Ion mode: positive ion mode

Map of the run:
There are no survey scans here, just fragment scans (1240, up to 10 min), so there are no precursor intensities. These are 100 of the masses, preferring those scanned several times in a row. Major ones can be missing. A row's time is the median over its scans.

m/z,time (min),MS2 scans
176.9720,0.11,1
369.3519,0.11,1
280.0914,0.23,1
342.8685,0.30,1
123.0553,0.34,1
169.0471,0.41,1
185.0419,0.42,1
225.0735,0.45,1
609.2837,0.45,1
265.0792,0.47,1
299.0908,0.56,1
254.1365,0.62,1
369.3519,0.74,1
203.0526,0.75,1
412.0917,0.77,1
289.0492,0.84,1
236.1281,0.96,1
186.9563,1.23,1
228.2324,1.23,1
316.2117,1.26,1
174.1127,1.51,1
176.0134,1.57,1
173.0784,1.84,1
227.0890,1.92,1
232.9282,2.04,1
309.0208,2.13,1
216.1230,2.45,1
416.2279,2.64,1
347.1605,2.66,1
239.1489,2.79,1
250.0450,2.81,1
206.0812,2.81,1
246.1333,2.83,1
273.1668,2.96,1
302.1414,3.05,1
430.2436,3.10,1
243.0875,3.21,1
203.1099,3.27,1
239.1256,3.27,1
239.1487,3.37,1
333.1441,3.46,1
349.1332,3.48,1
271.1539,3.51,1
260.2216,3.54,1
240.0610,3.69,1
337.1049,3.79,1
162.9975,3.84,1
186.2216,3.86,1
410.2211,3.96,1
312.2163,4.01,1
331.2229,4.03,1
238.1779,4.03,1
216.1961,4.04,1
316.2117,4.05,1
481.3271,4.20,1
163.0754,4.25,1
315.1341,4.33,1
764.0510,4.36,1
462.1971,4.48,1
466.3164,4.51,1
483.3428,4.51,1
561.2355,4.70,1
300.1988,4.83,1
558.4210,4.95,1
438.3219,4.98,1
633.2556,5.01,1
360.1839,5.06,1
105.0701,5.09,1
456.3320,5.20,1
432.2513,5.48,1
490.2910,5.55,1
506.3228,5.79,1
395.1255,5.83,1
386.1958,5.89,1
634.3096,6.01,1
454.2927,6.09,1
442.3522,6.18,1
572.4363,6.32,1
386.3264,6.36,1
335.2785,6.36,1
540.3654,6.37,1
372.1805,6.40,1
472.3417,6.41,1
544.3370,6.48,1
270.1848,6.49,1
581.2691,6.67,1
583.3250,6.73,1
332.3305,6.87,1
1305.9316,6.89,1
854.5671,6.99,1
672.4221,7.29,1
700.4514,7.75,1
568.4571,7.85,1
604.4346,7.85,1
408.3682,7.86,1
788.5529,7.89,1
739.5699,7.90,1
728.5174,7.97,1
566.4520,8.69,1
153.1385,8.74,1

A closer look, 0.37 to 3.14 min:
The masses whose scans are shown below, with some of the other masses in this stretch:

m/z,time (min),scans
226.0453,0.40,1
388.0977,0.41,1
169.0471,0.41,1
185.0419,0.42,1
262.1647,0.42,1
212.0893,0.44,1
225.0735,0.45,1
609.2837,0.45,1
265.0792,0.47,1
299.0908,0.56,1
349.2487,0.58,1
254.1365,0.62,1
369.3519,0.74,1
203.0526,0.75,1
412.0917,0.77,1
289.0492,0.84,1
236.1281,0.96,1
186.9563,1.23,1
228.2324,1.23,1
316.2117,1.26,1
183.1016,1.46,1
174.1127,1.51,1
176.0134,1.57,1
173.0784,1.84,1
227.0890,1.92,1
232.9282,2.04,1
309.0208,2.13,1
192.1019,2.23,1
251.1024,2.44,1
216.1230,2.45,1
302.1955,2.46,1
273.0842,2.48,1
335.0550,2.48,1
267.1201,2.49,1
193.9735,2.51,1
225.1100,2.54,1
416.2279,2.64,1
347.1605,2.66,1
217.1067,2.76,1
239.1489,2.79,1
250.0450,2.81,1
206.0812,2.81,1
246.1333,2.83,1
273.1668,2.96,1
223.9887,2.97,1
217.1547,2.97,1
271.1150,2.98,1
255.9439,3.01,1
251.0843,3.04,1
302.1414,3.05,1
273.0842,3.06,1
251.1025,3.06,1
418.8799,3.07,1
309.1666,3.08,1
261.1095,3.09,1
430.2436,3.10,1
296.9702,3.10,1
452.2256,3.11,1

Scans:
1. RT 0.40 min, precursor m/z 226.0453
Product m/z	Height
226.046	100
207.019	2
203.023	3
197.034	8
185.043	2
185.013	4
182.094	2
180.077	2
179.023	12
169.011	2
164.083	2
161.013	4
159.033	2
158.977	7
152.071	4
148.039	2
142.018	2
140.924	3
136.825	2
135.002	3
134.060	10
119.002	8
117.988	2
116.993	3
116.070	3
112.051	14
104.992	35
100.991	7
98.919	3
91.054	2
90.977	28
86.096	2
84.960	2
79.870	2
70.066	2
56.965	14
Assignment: Low-mass fragments fit 116.070 C5H10NO2+, 112.051 C4H6N3O+, 91.054 C7H7+. Formula: undetermined. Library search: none.

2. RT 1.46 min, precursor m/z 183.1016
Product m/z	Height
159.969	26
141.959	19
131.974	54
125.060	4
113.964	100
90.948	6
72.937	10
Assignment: Ion formula C10H15O3+; adduct and structure open. May be an in-source fragment. Much of the strong signal is not assigned to this ion.

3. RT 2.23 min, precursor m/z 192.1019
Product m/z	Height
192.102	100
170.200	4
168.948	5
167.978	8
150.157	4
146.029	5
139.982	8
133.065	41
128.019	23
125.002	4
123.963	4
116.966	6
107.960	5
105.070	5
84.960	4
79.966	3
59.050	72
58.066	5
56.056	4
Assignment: Ion formula C11H14NO2+; adduct and structure open. This scan alone may not settle the call. Estimated probability 0.97.
Assigned peaks: m/z 192.102 C11H14NO2+ precursor; m/z 133.065 C9H9O+ loss of C2H5NO; m/z 105.070 C8H9+ loss of C3H5NO2; m/z 59.050 C3H7O+; m/z 58.066 C3H8N+

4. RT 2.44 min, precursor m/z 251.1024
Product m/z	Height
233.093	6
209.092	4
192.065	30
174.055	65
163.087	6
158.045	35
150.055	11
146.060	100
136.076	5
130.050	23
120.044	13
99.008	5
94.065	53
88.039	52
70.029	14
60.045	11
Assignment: C12H14N2O4, [M+H]+, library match (level 2). SMILES C(=O)(CC(NC(C)=O)C(=O)O)c1ccccc1N.
Assigned peaks: m/z 233.093 C12H13N2O3+ loss of H2O; m/z 209.092 C10H13N2O3+ loss of C2H2O; m/z 192.065 C10H10NO3+ (piece *C(CC(=O)c1ccccc1N)C(=O)O); m/z 174.055 C10H8NO2+ loss of C2H7NO2; m/z 163.087 C9H11N2O+ loss of C3H4O3; m/z 158.045 C6H8NO4+ (piece *C(=O)CC(NC(C)=O)C(=O)O); m/z 150.055 C8H8NO2+; m/z 146.060 C9H8NO+; m/z 136.076 C8H10NO+ (piece *CC(=O)c1ccccc1N); m/z 130.050 C5H8NO3+ (piece *CC(NC(C)=O)C(=O)O); m/z 120.044 C7H6NO+ (piece *C(=O)c1ccccc1N); m/z 99.008 C4H3O3+; m/z 94.065 C6H8N+ (piece *c1ccccc1N); m/z 88.039 C3H6NO2+; m/z 70.029 C3H4NO+; m/z 60.045 C2H6NO+

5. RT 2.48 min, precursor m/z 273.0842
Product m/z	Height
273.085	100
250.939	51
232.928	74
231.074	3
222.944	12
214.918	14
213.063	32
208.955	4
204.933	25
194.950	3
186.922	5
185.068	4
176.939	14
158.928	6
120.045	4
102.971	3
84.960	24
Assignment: Elutes with scan 4, and the two masses fit one molecule, C12H14N2O4, as [M+H]+ there and [M+Na]+ here. The ion is then C12H14N2NaO4+.

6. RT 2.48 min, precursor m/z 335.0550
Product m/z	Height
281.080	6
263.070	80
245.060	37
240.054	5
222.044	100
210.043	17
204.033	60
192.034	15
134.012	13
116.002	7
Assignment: Probably not a sample metabolite as such: calcium adduct ion, CaC13H15N2O6+. Estimated probability 0.62.

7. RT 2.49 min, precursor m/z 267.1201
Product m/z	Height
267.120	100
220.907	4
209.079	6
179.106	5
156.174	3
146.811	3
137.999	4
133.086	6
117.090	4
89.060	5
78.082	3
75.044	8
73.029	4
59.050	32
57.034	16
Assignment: Ion C12H20NaO5+, likely [M+Na]+ of C12H20O5; structure open. Another ion of the same compound would help confirm this. Estimated probability 0.76.
Assigned peaks: m/z 267.120 C12H20NaO5+ precursor; m/z 209.079 C9H14NaO4+ loss of C3H6O; m/z 133.086 C6H13O3+; m/z 117.090 C6H13O2+; m/z 89.060 C4H9O2+; m/z 75.044 C3H7O2+; m/z 73.029 C3H5O2+; m/z 59.050 C3H7O+; m/z 57.034 C3H5O+

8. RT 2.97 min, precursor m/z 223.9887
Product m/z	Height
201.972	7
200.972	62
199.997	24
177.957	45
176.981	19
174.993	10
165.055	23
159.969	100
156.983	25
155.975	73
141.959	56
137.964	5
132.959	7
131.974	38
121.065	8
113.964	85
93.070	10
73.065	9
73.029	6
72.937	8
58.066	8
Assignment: Likely inorganic or metal-containing ion. Estimated probability 0.80.

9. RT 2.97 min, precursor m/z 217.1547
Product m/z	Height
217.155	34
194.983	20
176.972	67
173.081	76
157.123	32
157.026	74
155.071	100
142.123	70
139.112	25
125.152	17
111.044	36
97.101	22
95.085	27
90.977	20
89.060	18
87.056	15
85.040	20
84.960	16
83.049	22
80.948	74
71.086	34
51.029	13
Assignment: Ion formula C10H21N2O3+; adduct and structure open. This scan alone may not settle the call.

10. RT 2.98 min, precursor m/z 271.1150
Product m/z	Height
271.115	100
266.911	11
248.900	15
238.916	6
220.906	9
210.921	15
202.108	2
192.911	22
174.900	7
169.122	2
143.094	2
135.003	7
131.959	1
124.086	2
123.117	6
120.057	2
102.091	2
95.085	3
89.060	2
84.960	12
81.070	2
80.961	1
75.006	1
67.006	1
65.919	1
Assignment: Likely inorganic or metal-containing ion. Estimated probability 0.80.

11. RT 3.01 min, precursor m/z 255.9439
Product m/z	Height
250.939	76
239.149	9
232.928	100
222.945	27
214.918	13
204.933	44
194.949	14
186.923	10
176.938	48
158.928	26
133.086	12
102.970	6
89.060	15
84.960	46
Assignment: Likely inorganic or metal-containing ion. Estimated probability 0.80.

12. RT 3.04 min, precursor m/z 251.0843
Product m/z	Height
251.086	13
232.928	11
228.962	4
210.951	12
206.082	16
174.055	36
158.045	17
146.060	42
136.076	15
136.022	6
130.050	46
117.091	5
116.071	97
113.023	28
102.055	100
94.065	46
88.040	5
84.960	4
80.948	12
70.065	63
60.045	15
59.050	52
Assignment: Tentatively 1-(phenylcarbamothioyl)pyrrolidine-2-carboxylic acid, O=C(O)C1CCCN1C(=S)Nc1ccccc1 (C12H14N2O2S, [M+H]+). Estimated probability 0.53. Class: Carboxylic acids and derivatives.
Assigned peaks: m/z 251.086 C12H15N2O2S+ precursor; m/z 174.055 C10H8NO2+ loss of C2H7NS; m/z 146.060 C9H8NO+; m/z 136.076 C8H10NO+; m/z 136.022 C7H6NS+; m/z 116.071 C5H10NO2+; m/z 102.055 C4H8NO2+; m/z 94.065 C6H8N+; m/z 88.040 C3H6NO2+; m/z 70.065 C4H8N+; m/z 60.045 C2H6NO+; m/z 59.050 C3H7O+
Candidates for C12H14N2O2S [M+H]+, with the chance of each: 1-(phenylcarbamothioyl)pyrrolidine-2-carboxylic acid, O=C(O)C1CCCN1C(=S)Nc1ccccc1 0.53; not listed 0.47

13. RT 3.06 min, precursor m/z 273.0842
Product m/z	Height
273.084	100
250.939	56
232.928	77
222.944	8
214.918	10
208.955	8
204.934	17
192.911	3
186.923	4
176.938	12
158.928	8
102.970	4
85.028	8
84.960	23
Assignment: Ion formula C12H14N2NaO4+; adduct and structure open. Another ion of the same compound would help confirm this. Much of the strong signal is not assigned to this ion.

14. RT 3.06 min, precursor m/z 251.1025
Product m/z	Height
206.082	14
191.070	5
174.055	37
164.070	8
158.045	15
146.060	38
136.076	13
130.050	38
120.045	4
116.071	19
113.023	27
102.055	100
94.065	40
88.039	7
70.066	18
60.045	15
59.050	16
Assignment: [M+H]+ of C12H14N2O4; a weak lead is methyl 4-(2-aminophenyl)-2-formamido-4-oxobutanoate, COC(=O)C(CC(=O)c1ccccc1N)NC=O or something close to it. Estimated probability 0.51. Class: Carboxylic acids and derivatives.
Assigned peaks: m/z 206.082 C11H12NO3+ loss of CH3NO; m/z 191.070 C11H11O3+ loss of CH4N2O; m/z 174.055 C10H8NO2+ loss of C2H7NO2; m/z 164.070 C9H10NO2+ loss of C3H5NO2; m/z 158.045 C6H8NO4+ loss of C6H7N; m/z 146.060 C9H8NO+; m/z 136.076 C8H10NO+; m/z 130.050 C5H8NO3+; m/z 120.045 C7H6NO+; m/z 116.071 C5H10NO2+; m/z 113.023 C5H5O3+; m/z 102.055 C4H8NO2+; m/z 94.065 C6H8N+; m/z 88.039 C3H6NO2+; m/z 70.066 C4H8N+; m/z 60.045 C2H6NO+; m/z 59.050 C3H7O+
Candidates for C12H14N2O4 [M+H]+, with the chance of each: methyl 4-(2-aminophenyl)-2-formamido-4-oxobutanoate, COC(=O)C(CC(=O)c1ccccc1N)NC=O 0.34; not listed 0.66

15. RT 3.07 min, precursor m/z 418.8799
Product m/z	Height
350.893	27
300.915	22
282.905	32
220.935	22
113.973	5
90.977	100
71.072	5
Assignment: Likely inorganic or metal-containing ion. Estimated probability 0.80.

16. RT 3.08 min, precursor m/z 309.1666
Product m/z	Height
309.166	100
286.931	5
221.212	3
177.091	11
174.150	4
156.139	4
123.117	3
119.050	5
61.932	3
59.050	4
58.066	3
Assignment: Best ion formula, uncertain: C15H26NaO5+. Another ion of the same compound would help confirm this.

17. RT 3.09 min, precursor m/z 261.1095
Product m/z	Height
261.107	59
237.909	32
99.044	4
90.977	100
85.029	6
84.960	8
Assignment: Likely inorganic or metal-containing ion. Estimated probability 0.80.

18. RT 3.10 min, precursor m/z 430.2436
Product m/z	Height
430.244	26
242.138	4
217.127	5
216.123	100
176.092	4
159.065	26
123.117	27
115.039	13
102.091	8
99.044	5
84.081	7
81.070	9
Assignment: Likely COC(=O)CCC(=O)OCCN1C(C)(C)CC(OC(=O)CCC(=O)OC)CC1(C)C (C21H35NO8, [M+H]+). Estimated probability 0.78. Class: Carboxylic acids and derivatives.
Assigned peaks: m/z 430.244 C21H36NO8+ precursor; m/z 242.138 C12H20NO4+; m/z 216.123 C10H18NO4+; m/z 176.092 C7H14NO4+; m/z 159.065 C7H11O4+ (piece *CCOC(=O)CCC(=O)OC); m/z 123.117 C9H15+; m/z 115.039 C5H7O3+ (piece *C(=O)CCC(=O)OC); m/z 102.091 C5H12NO+; m/z 99.044 C5H7O2+; m/z 84.081 C5H10N+ tetrahydropyridinium (piperidine type); m/z 81.070 C6H9+
Candidates for C21H35NO8 [M+H]+, with the chance of each: COC(=O)CCC(=O)OCCN1C(C)(C)CC(OC(=O)CCC(=O)OC)CC1(C)C 0.78; not listed 0.22

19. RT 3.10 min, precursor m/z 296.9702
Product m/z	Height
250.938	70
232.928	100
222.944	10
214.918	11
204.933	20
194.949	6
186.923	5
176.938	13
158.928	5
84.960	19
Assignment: Likely inorganic or metal-containing ion. Estimated probability 0.80.

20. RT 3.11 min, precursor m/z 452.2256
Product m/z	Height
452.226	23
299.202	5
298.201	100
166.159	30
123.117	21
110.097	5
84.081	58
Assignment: Appears at about the same time as scan 18, and the two masses fit one molecule, C21H35NO8, as [M+H]+ there and [M+Na]+ here. Tentatively COC(=O)CCC(=O)OCCN1C(C)(C)CC(OC(=O)CCC(=O)OC)CC1(C)C (C21H35NO8, [M+Na]+). Estimated probability 0.52.
Assigned peaks: m/z 452.226 C21H35NNaO8+ precursor; m/z 298.201 C16H28NO4+; m/z 166.159 C11H20N+; m/z 123.117 C9H15+; m/z 110.097 C7H12N+; m/z 84.081 C5H10N+
Candidates for C21H35NO8 [M+Na]+, with the chance of each: COC(=O)CCC(=O)OCCN1C(C)(C)CC(OC(=O)CCC(=O)OC)CC1(C)C 0.52; not listed 0.48

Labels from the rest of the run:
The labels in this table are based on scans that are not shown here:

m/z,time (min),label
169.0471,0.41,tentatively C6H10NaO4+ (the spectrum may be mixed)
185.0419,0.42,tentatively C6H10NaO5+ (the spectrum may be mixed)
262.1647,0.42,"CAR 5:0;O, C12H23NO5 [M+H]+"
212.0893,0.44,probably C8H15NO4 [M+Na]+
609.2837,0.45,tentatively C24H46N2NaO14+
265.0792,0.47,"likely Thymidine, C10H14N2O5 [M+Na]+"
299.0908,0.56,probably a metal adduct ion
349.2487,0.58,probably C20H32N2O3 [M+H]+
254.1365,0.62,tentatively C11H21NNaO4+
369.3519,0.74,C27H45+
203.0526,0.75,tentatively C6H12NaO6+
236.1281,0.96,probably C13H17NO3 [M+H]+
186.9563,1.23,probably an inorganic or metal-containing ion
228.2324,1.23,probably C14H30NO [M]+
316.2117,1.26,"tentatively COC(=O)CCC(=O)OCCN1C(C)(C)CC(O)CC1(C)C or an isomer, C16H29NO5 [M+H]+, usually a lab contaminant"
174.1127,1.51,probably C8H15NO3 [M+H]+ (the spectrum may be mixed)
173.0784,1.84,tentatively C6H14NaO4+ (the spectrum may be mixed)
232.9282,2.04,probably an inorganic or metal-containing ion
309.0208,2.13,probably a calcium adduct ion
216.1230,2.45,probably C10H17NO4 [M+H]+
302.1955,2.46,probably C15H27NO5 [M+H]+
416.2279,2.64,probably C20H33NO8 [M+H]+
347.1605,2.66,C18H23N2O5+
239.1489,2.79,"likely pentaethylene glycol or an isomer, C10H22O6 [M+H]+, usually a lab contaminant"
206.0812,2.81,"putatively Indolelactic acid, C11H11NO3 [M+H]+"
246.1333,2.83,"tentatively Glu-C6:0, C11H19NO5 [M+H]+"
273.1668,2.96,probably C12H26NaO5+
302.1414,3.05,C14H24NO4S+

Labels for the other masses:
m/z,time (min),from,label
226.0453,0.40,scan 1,no label
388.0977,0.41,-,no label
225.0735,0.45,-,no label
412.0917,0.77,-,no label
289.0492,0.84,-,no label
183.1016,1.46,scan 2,probably C10H15O3+ (the spectrum may be mixed)
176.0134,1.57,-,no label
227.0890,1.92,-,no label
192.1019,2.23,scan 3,probably C11H14NO2+
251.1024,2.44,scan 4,"putatively CC(=O)NC(CC(=O)c1ccccc1N)C(=O)O, C12H14N2O4 [M+H]+"
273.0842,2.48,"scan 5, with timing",probably [M+Na]+ of the molecule that gives 251.1024 (putatively CC(=O)NC(CC(=O)c1ccccc1N)C(=O)O)
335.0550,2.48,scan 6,probably a calcium adduct ion
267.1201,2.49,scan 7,probably C12H20O5 [M+Na]+
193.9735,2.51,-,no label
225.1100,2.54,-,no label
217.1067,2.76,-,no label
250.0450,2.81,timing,probably [M+2Na-H]+ of the molecule that gives 206.0812 (putatively Indolelactic acid)
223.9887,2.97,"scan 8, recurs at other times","probably an inorganic or metal-containing ion (perhaps background, or a peak's tail)"
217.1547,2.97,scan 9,probably C10H21N2O3+
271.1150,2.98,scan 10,probably an inorganic or metal-containing ion
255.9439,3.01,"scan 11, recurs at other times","probably an inorganic or metal-containing ion (perhaps background, or a peak's tail)"
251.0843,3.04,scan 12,"tentatively 1-(phenylcarbamothioyl)pyrrolidine-2-carboxylic acid, C12H14N2O2S [M+H]+"
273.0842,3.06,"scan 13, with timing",probably [M+Na]+ of the molecule that gives 251.1025 (C12H14N2O4)
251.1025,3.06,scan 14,"tentatively methyl 4-(2-aminophenyl)-2-formamido-4-oxobutanoate or an isomer, C12H14N2O4 [M+H]+"
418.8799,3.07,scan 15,probably an inorganic or metal-containing ion
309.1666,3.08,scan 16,tentatively C15H26NaO5+
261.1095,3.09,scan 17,probably an inorganic or metal-containing ion
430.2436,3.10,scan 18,"likely COC(=O)CCC(=O)OCCN1C(C)(C)CC(OC(=O)CCC(=O)OC)CC1(C)C, C21H35NO8 [M+H]+, usually a lab contaminant"
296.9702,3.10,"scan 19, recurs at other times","probably an inorganic or metal-containing ion (perhaps background, or a peak's tail)"
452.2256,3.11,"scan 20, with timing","probably [M+Na]+ of the molecule that gives 430.2436 (C21H35NO8), usually a lab contaminant"

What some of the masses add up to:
- At 2.44 min, 2 masses probably come from one molecule, putatively CC(=O)NC(CC(=O)c1ccccc1N)C(=O)O (C12H14N2O4): 251.1024 [M+H]+ and 273.0842 [M+Na]+.
- At 2.81 min, 2 masses probably come from one molecule, putatively Indolelactic acid (C11H11NO3): 206.0812 [M+H]+ and 250.0450 [M+2Na-H]+.
- At 3.06 min, 2 masses probably come from one molecule, tentatively methyl 4-(2-aminophenyl)-2-formamido-4-oxobutanoate or an isomer (C12H14N2O4): 251.1025 [M+H]+ and 273.0842 [M+Na]+.
- At 3.10 min, 2 masses probably come from one molecule, likely COC(=O)CCC(=O)OCCN1C(C)(C)CC(OC(=O)CCC(=O)OC)CC1(C)C (C21H35NO8), usually a lab contaminant: 430.2436 [M+H]+ and 452.2256 [M+Na]+.